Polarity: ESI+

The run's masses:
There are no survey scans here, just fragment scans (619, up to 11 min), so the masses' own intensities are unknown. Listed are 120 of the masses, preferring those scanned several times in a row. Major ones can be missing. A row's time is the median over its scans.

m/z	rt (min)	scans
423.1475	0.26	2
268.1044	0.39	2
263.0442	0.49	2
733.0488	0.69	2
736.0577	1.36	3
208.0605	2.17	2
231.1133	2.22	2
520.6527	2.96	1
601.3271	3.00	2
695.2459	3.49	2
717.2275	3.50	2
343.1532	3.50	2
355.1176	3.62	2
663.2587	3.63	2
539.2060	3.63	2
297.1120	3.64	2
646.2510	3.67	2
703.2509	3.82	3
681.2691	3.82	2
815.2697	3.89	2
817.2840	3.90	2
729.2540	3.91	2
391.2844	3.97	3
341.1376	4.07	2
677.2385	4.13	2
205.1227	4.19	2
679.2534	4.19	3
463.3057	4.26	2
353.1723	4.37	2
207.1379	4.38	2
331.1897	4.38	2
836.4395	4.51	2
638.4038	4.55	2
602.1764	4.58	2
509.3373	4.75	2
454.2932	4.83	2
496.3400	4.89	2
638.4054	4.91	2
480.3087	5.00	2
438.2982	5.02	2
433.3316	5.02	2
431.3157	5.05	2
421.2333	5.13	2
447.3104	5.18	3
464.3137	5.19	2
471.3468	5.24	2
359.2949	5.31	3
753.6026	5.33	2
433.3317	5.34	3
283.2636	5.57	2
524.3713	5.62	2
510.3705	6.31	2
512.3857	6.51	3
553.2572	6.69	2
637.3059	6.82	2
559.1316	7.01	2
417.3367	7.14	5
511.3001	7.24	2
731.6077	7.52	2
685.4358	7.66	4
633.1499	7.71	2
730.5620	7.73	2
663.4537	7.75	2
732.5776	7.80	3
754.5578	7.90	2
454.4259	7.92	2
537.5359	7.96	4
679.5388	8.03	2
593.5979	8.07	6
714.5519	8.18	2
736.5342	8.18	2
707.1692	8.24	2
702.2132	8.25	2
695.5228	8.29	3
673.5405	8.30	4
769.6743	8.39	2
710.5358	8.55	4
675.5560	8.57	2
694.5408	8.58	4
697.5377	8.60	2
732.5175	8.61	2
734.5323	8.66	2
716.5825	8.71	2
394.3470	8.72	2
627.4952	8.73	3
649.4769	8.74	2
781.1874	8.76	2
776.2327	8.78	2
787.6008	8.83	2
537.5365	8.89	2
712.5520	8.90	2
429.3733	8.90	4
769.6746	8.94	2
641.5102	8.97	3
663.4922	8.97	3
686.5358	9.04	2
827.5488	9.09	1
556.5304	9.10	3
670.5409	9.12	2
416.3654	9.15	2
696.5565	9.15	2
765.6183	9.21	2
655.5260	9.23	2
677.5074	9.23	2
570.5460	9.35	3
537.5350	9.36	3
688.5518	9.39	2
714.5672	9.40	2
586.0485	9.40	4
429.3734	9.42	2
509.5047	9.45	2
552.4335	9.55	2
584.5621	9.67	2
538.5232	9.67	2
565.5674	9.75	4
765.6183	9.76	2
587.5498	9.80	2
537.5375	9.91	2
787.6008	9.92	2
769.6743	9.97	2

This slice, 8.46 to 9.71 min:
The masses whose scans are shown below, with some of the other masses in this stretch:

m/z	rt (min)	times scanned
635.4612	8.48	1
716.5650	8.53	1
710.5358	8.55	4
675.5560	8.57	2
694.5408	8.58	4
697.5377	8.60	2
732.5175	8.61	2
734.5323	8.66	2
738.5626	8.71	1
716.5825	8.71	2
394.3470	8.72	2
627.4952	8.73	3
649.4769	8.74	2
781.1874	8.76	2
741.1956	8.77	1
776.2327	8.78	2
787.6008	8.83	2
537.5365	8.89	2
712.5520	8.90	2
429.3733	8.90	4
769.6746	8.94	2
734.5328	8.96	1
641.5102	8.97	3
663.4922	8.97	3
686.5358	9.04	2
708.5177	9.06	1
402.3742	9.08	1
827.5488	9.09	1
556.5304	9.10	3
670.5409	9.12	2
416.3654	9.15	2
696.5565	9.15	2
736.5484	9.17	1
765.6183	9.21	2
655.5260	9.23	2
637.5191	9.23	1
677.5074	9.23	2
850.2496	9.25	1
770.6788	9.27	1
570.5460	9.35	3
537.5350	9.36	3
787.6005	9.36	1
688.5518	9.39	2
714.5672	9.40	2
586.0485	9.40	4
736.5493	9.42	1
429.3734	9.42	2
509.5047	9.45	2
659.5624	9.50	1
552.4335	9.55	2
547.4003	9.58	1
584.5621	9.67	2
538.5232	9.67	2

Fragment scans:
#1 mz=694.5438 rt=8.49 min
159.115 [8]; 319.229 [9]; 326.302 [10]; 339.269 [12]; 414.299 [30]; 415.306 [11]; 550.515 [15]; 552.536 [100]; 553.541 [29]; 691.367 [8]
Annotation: Ion formula probably C44H72NO5+. A better scan would help confirm this.

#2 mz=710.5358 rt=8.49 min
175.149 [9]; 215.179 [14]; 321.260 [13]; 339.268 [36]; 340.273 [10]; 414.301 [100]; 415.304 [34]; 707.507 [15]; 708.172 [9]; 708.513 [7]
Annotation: Ion formula probably C44H72NO6+.
Possible structures for C44H71NO6 [M+H]+ (probability): CCC=CCC=CCC=CCCCCCCCC(=O)OC1CCC2(C)C(CCC3C2CC(O)C2(C)C(C(C)CCC(=O)NCC(=O)O)CCC32)C1 21%; none of these 79%
Peak assignments: 414.301 = C26H40NO3+; 339.268 = C24H35O+; 215.179 = C16H23+; 175.149 = C13H19+

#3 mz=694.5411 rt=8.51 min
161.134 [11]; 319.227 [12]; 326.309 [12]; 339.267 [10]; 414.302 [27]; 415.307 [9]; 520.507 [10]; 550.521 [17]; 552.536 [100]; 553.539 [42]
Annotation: Ion formula probably C44H72NO5+. A better scan would help confirm this.

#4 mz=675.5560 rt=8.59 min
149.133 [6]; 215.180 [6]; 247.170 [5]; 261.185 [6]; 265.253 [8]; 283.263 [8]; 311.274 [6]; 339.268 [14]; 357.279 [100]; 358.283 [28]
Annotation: The ion is C42H75O6+.
Peak assignments: 357.279 = C24H37O2+; 339.268 = C24H35O+; 311.274 = C23H35+; 283.263 = C18H35O2+; 265.253 = C18H33O+; 261.185 = C17H25O2+; 247.170 = C16H23O2+; 215.180 = C16H23+; 149.133 = C11H17+

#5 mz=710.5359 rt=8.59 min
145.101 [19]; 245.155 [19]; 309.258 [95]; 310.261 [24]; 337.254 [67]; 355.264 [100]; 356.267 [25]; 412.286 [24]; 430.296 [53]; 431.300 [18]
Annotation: C44H72NO6+; most likely C44H71NO6 as [M+H]+. No structure assigned.
Possible structures for C44H71NO6 [M+H]+ (probability): CCCCCC=CCC=CCCCCCCCC(=O)OC1CCC2(C)C(CCC3C2CC(=O)C2(C)C(C(C)CCC(=O)NCC(=O)O)CCC32)C1 (in silico) 21%; none of these 79%
Peak assignments: 430.296 = C26H40NO4+; 412.286 = C26H38NO3+; 355.264 = C24H35O2+; 337.254 = C24H33O+; 309.258 = C23H33+; 145.101 = C11H13+

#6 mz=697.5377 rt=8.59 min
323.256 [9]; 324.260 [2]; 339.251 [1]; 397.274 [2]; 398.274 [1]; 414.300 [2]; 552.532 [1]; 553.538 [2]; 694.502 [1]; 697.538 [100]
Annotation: C42H74NaO6+; most likely C42H74O6 as [M+Na]+. No structure assigned. Class: Steroids and steroid derivatives. A better scan would help confirm this.
Possible structures for C42H74O6 [M+Na]+ (probability): CCCCCCC(O)CCCCCCCCCCC(=O)OC1CCC2(C)C(CCC3C2CC(O)C2(C)C(C(C)CCC(=O)O)CCC32)C1 (in silico) 10%; CCCCCCC(O)CCCCCCCCCCC(=O)OC1CCC2(C)C(C1)CC(O)C1C2CCC2(C)C(C(C)CCC(=O)O)CCC12 (in silico) 3%; none of these 87%
Peak assignments: 697.538 = C42H74NaO6+ (precursor); 339.251 = C18H36NaO4+; 323.256 = C18H36NaO3+

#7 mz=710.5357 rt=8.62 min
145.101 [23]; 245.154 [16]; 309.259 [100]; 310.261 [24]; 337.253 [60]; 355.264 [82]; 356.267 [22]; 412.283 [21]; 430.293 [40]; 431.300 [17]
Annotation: C44H72NO6+; most likely C44H71NO6 as [M+H]+. No structure assigned.
Possible structures for C44H71NO6 [M+H]+ (probability): CCCCCC=CCC=CCCCCCCCC(=O)OC1CCC2(C)C(CCC3C2CC(=O)C2(C)C(C(C)CCC(=O)NCC(=O)O)CCC32)C1 (in silico) 21%; none of these 79%
Peak assignments: 412.283 = C26H38NO3+; 355.264 = C24H35O2+; 337.253 = C24H33O+; 309.259 = C23H33+; 245.154 = C16H21O2+; 145.101 = C11H13+

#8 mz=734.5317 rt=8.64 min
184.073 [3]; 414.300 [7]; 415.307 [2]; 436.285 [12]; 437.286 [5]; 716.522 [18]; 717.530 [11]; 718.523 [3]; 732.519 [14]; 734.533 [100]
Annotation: Tentatively CCCCCC=CCC=CCCCCCCCC(=O)OC1CCC2(C)C(CCC3C2CC(O)C2(C)C(C(C)CCC(=O)NCC(=O)O)CCC32)C1 or a related isomer (C44H73NO6, [M+Na]+).
Peak assignments: 734.533 = C44H73NNaO6+ (precursor); 717.530 = C44H72NNaO5+•; 716.522 = C44H71NNaO5+ (H2O lost); 436.285 = C28H38NO3+; 415.307 = C23H43O6+; 414.300 = C26H40NO3+

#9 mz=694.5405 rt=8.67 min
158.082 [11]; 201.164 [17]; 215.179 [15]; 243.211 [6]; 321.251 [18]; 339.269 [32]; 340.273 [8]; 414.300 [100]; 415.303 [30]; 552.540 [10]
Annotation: Tentatively CCCCCC=CCC=CCCCCCCCC(=O)OC1CCC2(C)C(CCC3C2CC(O)C2(C)C(C(C)CCC(=O)NCC(=O)O)CCC32)C1 or a related isomer (C44H73NO6, [M+H-H2O]+).
Peak assignments: 414.300 = C26H40NO3+; 339.269 = C24H35O+; 243.211 = C18H27+; 215.179 = C16H23+; 201.164 = C15H21+; 158.082 = C7H12NO3+

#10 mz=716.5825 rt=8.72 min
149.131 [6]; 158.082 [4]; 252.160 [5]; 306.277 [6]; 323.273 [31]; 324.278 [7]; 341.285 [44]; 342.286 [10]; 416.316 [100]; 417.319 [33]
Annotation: C44H78NO6+; most likely C44H77NO6 as [M+H]+. No structure assigned.
Possible structures for C44H77NO6 [M+H]+ (probability): CCCCCCC(O)CCCCCCCCCCC(=O)OC1CCC2(C)C(CCC3C2CCC2(C)C(C(C)CCC(=O)NCC(=O)O)CCC32)C1 (in silico) 17%; none of these 83%
Peak assignments: 416.316 = C26H42NO3+; 341.285 = C24H37O+; 323.273 = C24H35+; 252.160 = C14H22NO3+; 158.082 = C7H12NO3+

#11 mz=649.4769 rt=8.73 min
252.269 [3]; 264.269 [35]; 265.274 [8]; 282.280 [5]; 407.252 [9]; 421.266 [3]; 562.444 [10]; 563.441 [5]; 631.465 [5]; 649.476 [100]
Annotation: Tentatively CCCCCCCCCCCC(CCCCCCCC(=O)NCC(=O)NC(CO)C(=O)O)OC(=O)CCCCCCCCC or a related isomer (C35H66N2O7, [M+Na]+). Class: Carboxylic acids and derivatives. Another ion of the same compound would help confirm this.
Peak assignments: 631.465 = C35H64N2NaO6+ (H2O lost); 562.444 = C32H61NNaO5+ (C3H5NO2 lost); 407.252 = C20H36N2NaO5+; 282.280 = C18H36NO+; 264.269 = C18H34N+; 252.269 = C17H34N+

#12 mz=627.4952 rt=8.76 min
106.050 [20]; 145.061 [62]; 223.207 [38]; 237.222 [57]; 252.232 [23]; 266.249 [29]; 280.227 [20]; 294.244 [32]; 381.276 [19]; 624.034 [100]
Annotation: Comes out with scan 11, and together they fit one molecule, C35H66N2O7, as [M+Na]+ there and [M+H]+ here. So this ion is probably C35H67N2O7+.
Peak assignments: 381.276 = C21H37N2O4+; 294.244 = C18H32NO2+; 280.227 = C17H30NO2+; 252.232 = C16H30NO+; 237.222 = C16H29O+; 145.061 = C5H9N2O3+; 106.050 = C3H8NO3+

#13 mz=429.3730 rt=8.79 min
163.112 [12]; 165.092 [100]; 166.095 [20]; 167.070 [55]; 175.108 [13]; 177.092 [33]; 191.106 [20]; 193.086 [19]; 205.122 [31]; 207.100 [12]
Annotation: The ion is C29H49O2+. A better scan would help confirm this.
Peak assignments: 205.122 = C13H17O2+; 177.092 = C11H13O2+; 165.092 = C10H13O2+; 163.112 = C11H15O+

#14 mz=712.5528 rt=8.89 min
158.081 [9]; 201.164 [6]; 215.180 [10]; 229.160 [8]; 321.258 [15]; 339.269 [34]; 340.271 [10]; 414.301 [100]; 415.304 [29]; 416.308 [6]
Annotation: Tentatively CCCCCC=CCC=CCCCCCCCC(=O)OC1CCC2(C)C(CCC3C2CC(O)C2(C)C(C(C)CCC(=O)NCC(=O)O)CCC32)C1 or a related isomer (C44H73NO6, [M+H]+). Class: Steroids and steroid derivatives.
Peak assignments: 414.301 = C26H40NO3+; 339.269 = C24H35O+; 321.258 = C24H33+; 229.160 = C16H21O+; 215.180 = C16H23+; 201.164 = C15H21+; 158.081 = C7H12NO3+

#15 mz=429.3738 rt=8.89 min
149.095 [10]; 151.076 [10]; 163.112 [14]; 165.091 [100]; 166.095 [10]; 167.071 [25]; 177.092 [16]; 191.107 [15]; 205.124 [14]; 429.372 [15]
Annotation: Ion formula probably C29H49O2+.
Peak assignments: 429.372 = C29H49O2+ (precursor); 191.107 = C12H15O2+; 177.092 = C11H13O2+; 165.091 = C10H13O2+; 163.112 = C11H15O+; 151.076 = C9H11O2+; 149.095 = C10H13O+

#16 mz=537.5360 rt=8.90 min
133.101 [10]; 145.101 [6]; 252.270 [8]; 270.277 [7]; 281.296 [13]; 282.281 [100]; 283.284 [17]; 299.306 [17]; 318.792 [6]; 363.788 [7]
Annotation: The ion is C34H69N2O2+. A better scan would help confirm this.

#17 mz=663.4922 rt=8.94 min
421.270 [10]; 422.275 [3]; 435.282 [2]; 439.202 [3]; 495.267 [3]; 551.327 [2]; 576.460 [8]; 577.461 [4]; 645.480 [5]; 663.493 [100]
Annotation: The ion is C36H68N2NaO7+. A better scan would help confirm this.

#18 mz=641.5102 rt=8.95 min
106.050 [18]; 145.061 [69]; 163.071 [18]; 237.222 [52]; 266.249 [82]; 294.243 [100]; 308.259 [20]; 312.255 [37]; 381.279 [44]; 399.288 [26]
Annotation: C36H69N2O7+; most likely C36H68N2O7 as [M+H]+. No structure assigned.
Possible structures for C36H68N2O7 [M+H]+ (probability): Topostin D (D640), CCCCCCCCCCCCCC(CC(=O)NCC(=O)NC(CO)C(=O)O)OC(=O)CCCCCCCCCCCC(C)C 21%; CC(C)CCCCCCCCCCCC(=O)OC(CCCCCCCCCCC(C)C)CC(=O)NCC(=O)NC(CO)C(=O)O 20%; NAGlySer 15:0/16:0, CCCCCCCCCCCCCCC(=O)OC(CCCCCCCC)CCCCCCC(=O)NCC(=O)NC(CO)C(=O)O 13%; none of these 46%
Peak assignments: 312.255 = C18H34NO3+; 308.259 = C19H34NO2+; 294.243 = C18H32NO2+; 266.249 = C17H32NO+; 237.222 = C16H29O+; 163.071 = C5H11N2O4+; 145.061 = C5H9N2O3+; 106.050 = C3H8NO3+

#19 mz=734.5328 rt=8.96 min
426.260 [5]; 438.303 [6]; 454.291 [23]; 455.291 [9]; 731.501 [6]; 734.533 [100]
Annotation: Elutes with scan 14, and together they fit one molecule, C44H73NO6, as [M+H]+ there and [M+Na]+ here. So this ion is probably C44H73NNaO6+.

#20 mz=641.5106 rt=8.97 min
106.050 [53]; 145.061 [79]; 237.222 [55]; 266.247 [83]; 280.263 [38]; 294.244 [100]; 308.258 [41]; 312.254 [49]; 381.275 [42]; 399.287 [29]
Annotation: C36H69N2O7+; most likely C36H68N2O7 as [M+H]+. No structure assigned.
Possible structures for C36H68N2O7 [M+H]+ (probability): Topostin D (D640), CCCCCCCCCCCCCC(CC(=O)NCC(=O)NC(CO)C(=O)O)OC(=O)CCCCCCCCCCCC(C)C 21%; CC(C)CCCCCCCCCCCC(=O)OC(CCCCCCCCCCC(C)C)CC(=O)NCC(=O)NC(CO)C(=O)O 20%; NAGlySer 15:0/16:0, CCCCCCCCCCCCCCC(=O)OC(CCCCCCCC)CCCCCCC(=O)NCC(=O)NC(CO)C(=O)O 13%; none of these 46%
Peak assignments: 399.287 = C21H39N2O5+; 381.275 = C21H37N2O4+; 312.254 = C18H34NO3+; 308.258 = C19H34NO2+; 294.244 = C18H32NO2+; 280.263 = C18H34NO+; 266.247 = C17H32NO+; 237.222 = C16H29O+; 145.061 = C5H9N2O3+; 106.050 = C3H8NO3+

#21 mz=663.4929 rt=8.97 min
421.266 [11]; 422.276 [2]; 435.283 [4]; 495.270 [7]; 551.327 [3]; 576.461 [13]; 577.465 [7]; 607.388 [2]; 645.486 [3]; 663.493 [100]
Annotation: Appears at about the same time as scan 18, and the two masses fit one molecule, C36H68N2O7, as [M+H]+ there and [M+Na]+ here. Tentatively Topostin D (D640), CCCCCCCCCCCCCC(CC(=O)NCC(=O)NC(CO)C(=O)O)OC(=O)CCCCCCCCCCCC(C)C or a related isomer (C36H68N2O7, [M+Na]+).
Peak assignments: 663.493 = C36H68N2NaO7+ (precursor); 435.283 = C22H40N2NaO5+; 421.266 = C21H38N2NaO5+

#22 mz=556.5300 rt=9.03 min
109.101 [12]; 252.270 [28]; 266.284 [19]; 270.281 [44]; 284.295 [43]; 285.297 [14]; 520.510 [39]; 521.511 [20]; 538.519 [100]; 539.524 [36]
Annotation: Likely the lipid Cer 34:0;O3 (C34H69NO4, [M+H]+). A better scan would help confirm this.
Peak assignments: 538.519 = C34H68NO3+ (H2O lost); 520.510 = C34H66NO2+ (2 H2O lost); 284.295 = C18H38NO+; 266.284 = C18H36N+; 109.101 = C8H13+

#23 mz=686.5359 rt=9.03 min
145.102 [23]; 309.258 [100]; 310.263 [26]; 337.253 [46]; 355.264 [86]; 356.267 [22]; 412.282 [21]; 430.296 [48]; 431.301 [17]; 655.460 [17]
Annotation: C42H72NO6+; most likely C42H71NO6 as [M+H]+. No structure assigned.
Possible structures for C42H71NO6 [M+H]+ (probability): CCCCCCCCCCCCCCCC(=O)OC1CCC2(C)C(CCC3C2CC(=O)C2(C)C(C(C)CCC(=O)NCC(=O)O)CCC32)C1 (in silico) 18%; none of these 82%
Peak assignments: 430.296 = C26H40NO4+; 412.282 = C23H40O6+•; 355.264 = C24H35O2+; 337.253 = C24H33O+; 309.258 = C23H33+; 145.102 = C11H13+

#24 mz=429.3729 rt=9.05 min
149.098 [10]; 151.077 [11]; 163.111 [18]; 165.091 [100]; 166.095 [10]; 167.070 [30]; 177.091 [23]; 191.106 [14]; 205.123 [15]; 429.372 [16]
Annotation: The ion is C29H49O2+. A better scan would help confirm this.
Peak assignments: 429.372 = C29H49O2+ (precursor); 205.123 = C13H17O2+; 191.106 = C12H15O2+; 177.091 = C11H13O2+; 165.091 = C10H13O2+; 163.111 = C11H15O+

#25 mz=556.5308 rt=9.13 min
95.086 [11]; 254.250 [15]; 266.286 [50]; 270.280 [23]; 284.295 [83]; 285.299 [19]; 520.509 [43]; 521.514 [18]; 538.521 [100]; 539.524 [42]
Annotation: Likely the lipid Cer 34:0;O3 (C34H69NO4, [M+H]+).
Peak assignments: 538.521 = C34H68NO3+ (H2O lost); 520.509 = C34H66NO2+ (2 H2O lost); 284.295 = C18H38NO+; 270.280 = C17H36NO+; 95.086 = C7H11+

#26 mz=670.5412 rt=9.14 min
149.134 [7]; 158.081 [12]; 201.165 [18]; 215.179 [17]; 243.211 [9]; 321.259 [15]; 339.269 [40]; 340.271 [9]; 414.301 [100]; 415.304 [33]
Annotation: Tentatively CCCCCCCCCCCCCCCC(=O)OC1CCC2(C)C(CCC3C2CC(O)C2(C)C(C(C)CCC(=O)NCC(=O)O)CCC32)C1 or a related isomer (C42H73NO6, [M+H-H2O]+).
Peak assignments: 414.301 = C26H40NO3+; 339.269 = C24H35O+; 321.259 = C24H33+; 243.211 = C18H27+; 215.179 = C16H23+; 158.081 = C7H12NO3+

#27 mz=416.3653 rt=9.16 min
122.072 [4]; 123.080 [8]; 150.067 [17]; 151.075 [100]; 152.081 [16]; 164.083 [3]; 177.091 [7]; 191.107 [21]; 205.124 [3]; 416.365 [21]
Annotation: Candidate ion formulas, none certain: C24H51NO2P+ 0.10. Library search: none.

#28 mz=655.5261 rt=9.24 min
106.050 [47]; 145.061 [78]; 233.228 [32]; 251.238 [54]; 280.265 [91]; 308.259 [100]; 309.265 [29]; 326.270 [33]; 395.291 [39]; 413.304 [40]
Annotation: C37H71N2O7+; most likely C37H70N2O7 as [M+H]+. No structure assigned.
Possible structures for C37H70N2O7 [M+H]+ (probability): CC(C)CCCCCCCCCCCC(=O)OC(CCCCCCCCCCCC(C)C)CC(=O)NCC(=O)NC(CO)C(=O)O 49%; NAGlySer 15:0/17:0, CCCCCCCCCCCCCCC(=O)OC(CCCCCCCC)CCCCCCCC(=O)NCC(=O)NC(CO)C(=O)O 5%; none of these 46%
Peak assignments: 395.291 = C22H39N2O4+; 326.270 = C19H36NO3+; 308.259 = C19H34NO2+; 280.265 = C18H34NO+; 251.238 = C17H31O+; 145.061 = C5H9N2O3+; 106.050 = C3H8NO3+

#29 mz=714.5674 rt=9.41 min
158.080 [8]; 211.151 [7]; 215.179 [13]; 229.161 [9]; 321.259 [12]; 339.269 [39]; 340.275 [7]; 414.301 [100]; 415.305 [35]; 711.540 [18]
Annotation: C44H76NO6+; most likely C44H75NO6 as [M+H]+. No structure assigned.
Possible structures for C44H75NO6 [M+H]+ (probability): CCCCCCCCC=CCCCCCCCC(=O)OC1CCC2(C)C(CCC3C2CC(O)C2(C)C(C(C)CCC(=O)NCC(=O)O)CCC32)C1 (in silico) 14%; none of these 86%
Peak assignments: 414.301 = C26H40NO3+; 339.269 = C24H35O+; 321.259 = C24H33+; 215.179 = C16H23+

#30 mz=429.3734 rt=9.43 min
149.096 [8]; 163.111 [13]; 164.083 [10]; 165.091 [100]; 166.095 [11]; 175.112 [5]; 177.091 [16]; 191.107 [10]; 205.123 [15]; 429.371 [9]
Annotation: C29H49O2+; most likely C29H48O2 as [M+H]+. No structure assigned. Class: Prenol lipids.
Peak assignments: 429.371 = C29H49O2+ (precursor); 205.123 = C13H17O2+; 191.107 = C12H15O2+; 177.091 = C11H13O2+; 175.112 = C12H15O+; 165.091 = C10H13O2+; 163.111 = C11H15O+; 149.096 = C10H13O+

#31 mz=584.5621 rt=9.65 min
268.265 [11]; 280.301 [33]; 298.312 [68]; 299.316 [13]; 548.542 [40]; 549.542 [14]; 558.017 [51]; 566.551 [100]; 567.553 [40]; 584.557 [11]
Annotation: C36H74NO4+; most likely C36H73NO4 as [M+H]+. No structure assigned.
Peak assignments: 584.557 = C36H74NO4+ (precursor); 566.551 = C36H72NO3+ (H2O lost); 548.542 = C36H70NO2+ (2 H2O lost); 298.312 = C19H40NO+; 280.301 = C19H38N+

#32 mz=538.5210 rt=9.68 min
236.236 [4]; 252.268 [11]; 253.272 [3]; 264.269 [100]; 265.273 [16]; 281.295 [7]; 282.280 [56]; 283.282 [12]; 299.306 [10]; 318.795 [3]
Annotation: Fragments are those of a ceramide. Mass fits Cer 18:1;O2/16:0, C34H67NO3, as [M+H]+.
Peak assignments: 282.280 = C18H36NO+; 264.269 = C18H34N+; 252.268 = C17H34N+

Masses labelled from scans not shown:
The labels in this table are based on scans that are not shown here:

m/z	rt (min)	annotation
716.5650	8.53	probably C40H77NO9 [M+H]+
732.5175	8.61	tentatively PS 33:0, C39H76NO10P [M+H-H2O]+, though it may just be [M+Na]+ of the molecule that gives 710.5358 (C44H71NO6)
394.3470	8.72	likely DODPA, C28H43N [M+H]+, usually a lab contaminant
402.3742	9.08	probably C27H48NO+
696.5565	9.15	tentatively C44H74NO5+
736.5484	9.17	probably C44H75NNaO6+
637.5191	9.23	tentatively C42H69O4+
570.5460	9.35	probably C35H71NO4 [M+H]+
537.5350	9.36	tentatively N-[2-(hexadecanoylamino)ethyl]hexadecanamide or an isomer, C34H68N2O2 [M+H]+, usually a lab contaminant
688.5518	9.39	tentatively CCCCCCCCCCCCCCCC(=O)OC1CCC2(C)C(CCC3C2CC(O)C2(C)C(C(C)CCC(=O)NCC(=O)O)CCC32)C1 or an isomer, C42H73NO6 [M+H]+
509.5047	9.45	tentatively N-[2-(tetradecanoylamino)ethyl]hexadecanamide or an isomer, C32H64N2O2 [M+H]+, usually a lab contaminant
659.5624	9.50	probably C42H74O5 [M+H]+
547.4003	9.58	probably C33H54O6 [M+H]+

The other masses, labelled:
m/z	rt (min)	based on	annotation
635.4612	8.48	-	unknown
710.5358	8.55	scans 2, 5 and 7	probably C44H71NO6 [M+H]+
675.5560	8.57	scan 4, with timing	probably [M+H]+ of the molecule that gives 697.5377 (C42H74O6)
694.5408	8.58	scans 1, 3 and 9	tentatively CCCCCC=CCC=CCCCCCCCC(=O)OC1CCC2(C)C(CCC3C2CC(O)C2(C)C(C(C)CCC(=O)NCC(=O)O)CCC32)C1 or an isomer, C44H73NO6 [M+H-H2O]+
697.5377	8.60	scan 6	probably C42H74O6 [M+Na]+
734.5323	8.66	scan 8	tentatively CCCCCC=CCC=CCCCCCCCC(=O)OC1CCC2(C)C(CCC3C2CC(O)C2(C)C(C(C)CCC(=O)NCC(=O)O)CCC32)C1 or an isomer, C44H73NO6 [M+Na]+
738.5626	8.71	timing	probably [M+Na]+ of the molecule that gives 716.5825 (C44H77NO6)
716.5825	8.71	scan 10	probably C44H77NO6 [M+H]+
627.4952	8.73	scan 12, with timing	probably [M+H]+ of the molecule that gives 649.4769 (C35H66N2O7)
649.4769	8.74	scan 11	tentatively CCCCCCCCCCCC(CCCCCCCC(=O)NCC(=O)NC(CO)C(=O)O)OC(=O)CCCCCCCCC or an isomer, C35H66N2O7 [M+Na]+
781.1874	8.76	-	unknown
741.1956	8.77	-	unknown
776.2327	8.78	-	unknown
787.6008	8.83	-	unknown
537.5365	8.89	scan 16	probably C34H69N2O2+
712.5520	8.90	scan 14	tentatively CCCCCC=CCC=CCCCCCCCC(=O)OC1CCC2(C)C(CCC3C2CC(O)C2(C)C(C(C)CCC(=O)NCC(=O)O)CCC32)C1 or an isomer, C44H73NO6 [M+H]+
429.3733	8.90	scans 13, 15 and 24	probably C29H49O2+
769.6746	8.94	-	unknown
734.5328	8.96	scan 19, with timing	probably [M+Na]+ of the molecule that gives 712.5520 (C44H73NO6)
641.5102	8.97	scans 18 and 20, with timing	probably [M+H]+ of the molecule that gives 663.4922 (tentatively Topostin D (D640) or an isomer)
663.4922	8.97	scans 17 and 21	tentatively Topostin D (D640) or an isomer, C36H68N2O7 [M+Na]+
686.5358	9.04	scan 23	probably C42H71NO6 [M+H]+
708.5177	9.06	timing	probably [M+Na]+ of the molecule that gives 686.5358 (C42H71NO6)
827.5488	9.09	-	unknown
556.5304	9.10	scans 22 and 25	likely Cer 34:0;O3, C34H69NO4 [M+H]+
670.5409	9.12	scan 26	tentatively CCCCCCCCCCCCCCCC(=O)OC1CCC2(C)C(CCC3C2CC(O)C2(C)C(C(C)CCC(=O)NCC(=O)O)CCC32)C1 or an isomer, C42H73NO6 [M+H-H2O]+
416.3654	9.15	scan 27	unknown
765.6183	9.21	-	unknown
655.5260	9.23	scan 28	probably C37H70N2O7 [M+H]+
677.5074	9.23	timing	probably [M+Na]+ of the molecule that gives 655.5260 (C37H70N2O7)
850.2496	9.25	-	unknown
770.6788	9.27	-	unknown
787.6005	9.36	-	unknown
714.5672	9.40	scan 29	probably C44H75NO6 [M+H]+
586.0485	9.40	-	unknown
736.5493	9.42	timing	probably [M+Na]+ of the molecule that gives 714.5672 (C44H75NO6)
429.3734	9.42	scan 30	probably C29H48O2 [M+H]+
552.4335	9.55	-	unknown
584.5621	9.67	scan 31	probably C36H73NO4 [M+H]+
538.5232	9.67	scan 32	Cer 18:1;O2/16:0, C34H67NO3 [M+H]+

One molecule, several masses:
- At 8.60 min, 2 masses probably come from one molecule, C42H74O6: 697.5377 [M+Na]+ and 675.5560 [M+H]+.
- At 8.71 min, 2 masses probably come from one molecule, C44H77NO6: 716.5825 [M+H]+ and 738.5626 [M+Na]+.
- At 8.74 min, 2 masses probably come from one molecule, tentatively CCCCCCCCCCCC(CCCCCCCC(=O)NCC(=O)NC(CO)C(=O)O)OC(=O)CCCCCCCCC or an isomer (C35H66N2O7): 649.4769 [M+Na]+ and 627.4952 [M+H]+.
- At 8.90 min, 2 masses probably come from one molecule, tentatively CCCCCC=CCC=CCCCCCCCC(=O)OC1CCC2(C)C(CCC3C2CC(O)C2(C)C(C(C)CCC(=O)NCC(=O)O)CCC32)C1 or an isomer (C44H73NO6): 712.5520 [M+H]+ and 734.5328 [M+Na]+.
- At 8.97 min, 2 masses probably come from one molecule, tentatively Topostin D (D640) or an isomer (C36H68N2O7): 663.4922 [M+Na]+ and 641.5102 [M+H]+.
- At 9.04 min, 2 masses probably come from one molecule, C42H71NO6: 686.5358 [M+H]+ and 708.5177 [M+Na]+.
- At 9.23 min, 2 masses probably come from one molecule, C37H70N2O7: 655.5260 [M+H]+ and 677.5074 [M+Na]+.
- At 9.40 min, 2 masses probably come from one molecule, C44H75NO6: 714.5672 [M+H]+ and 736.5493 [M+Na]+.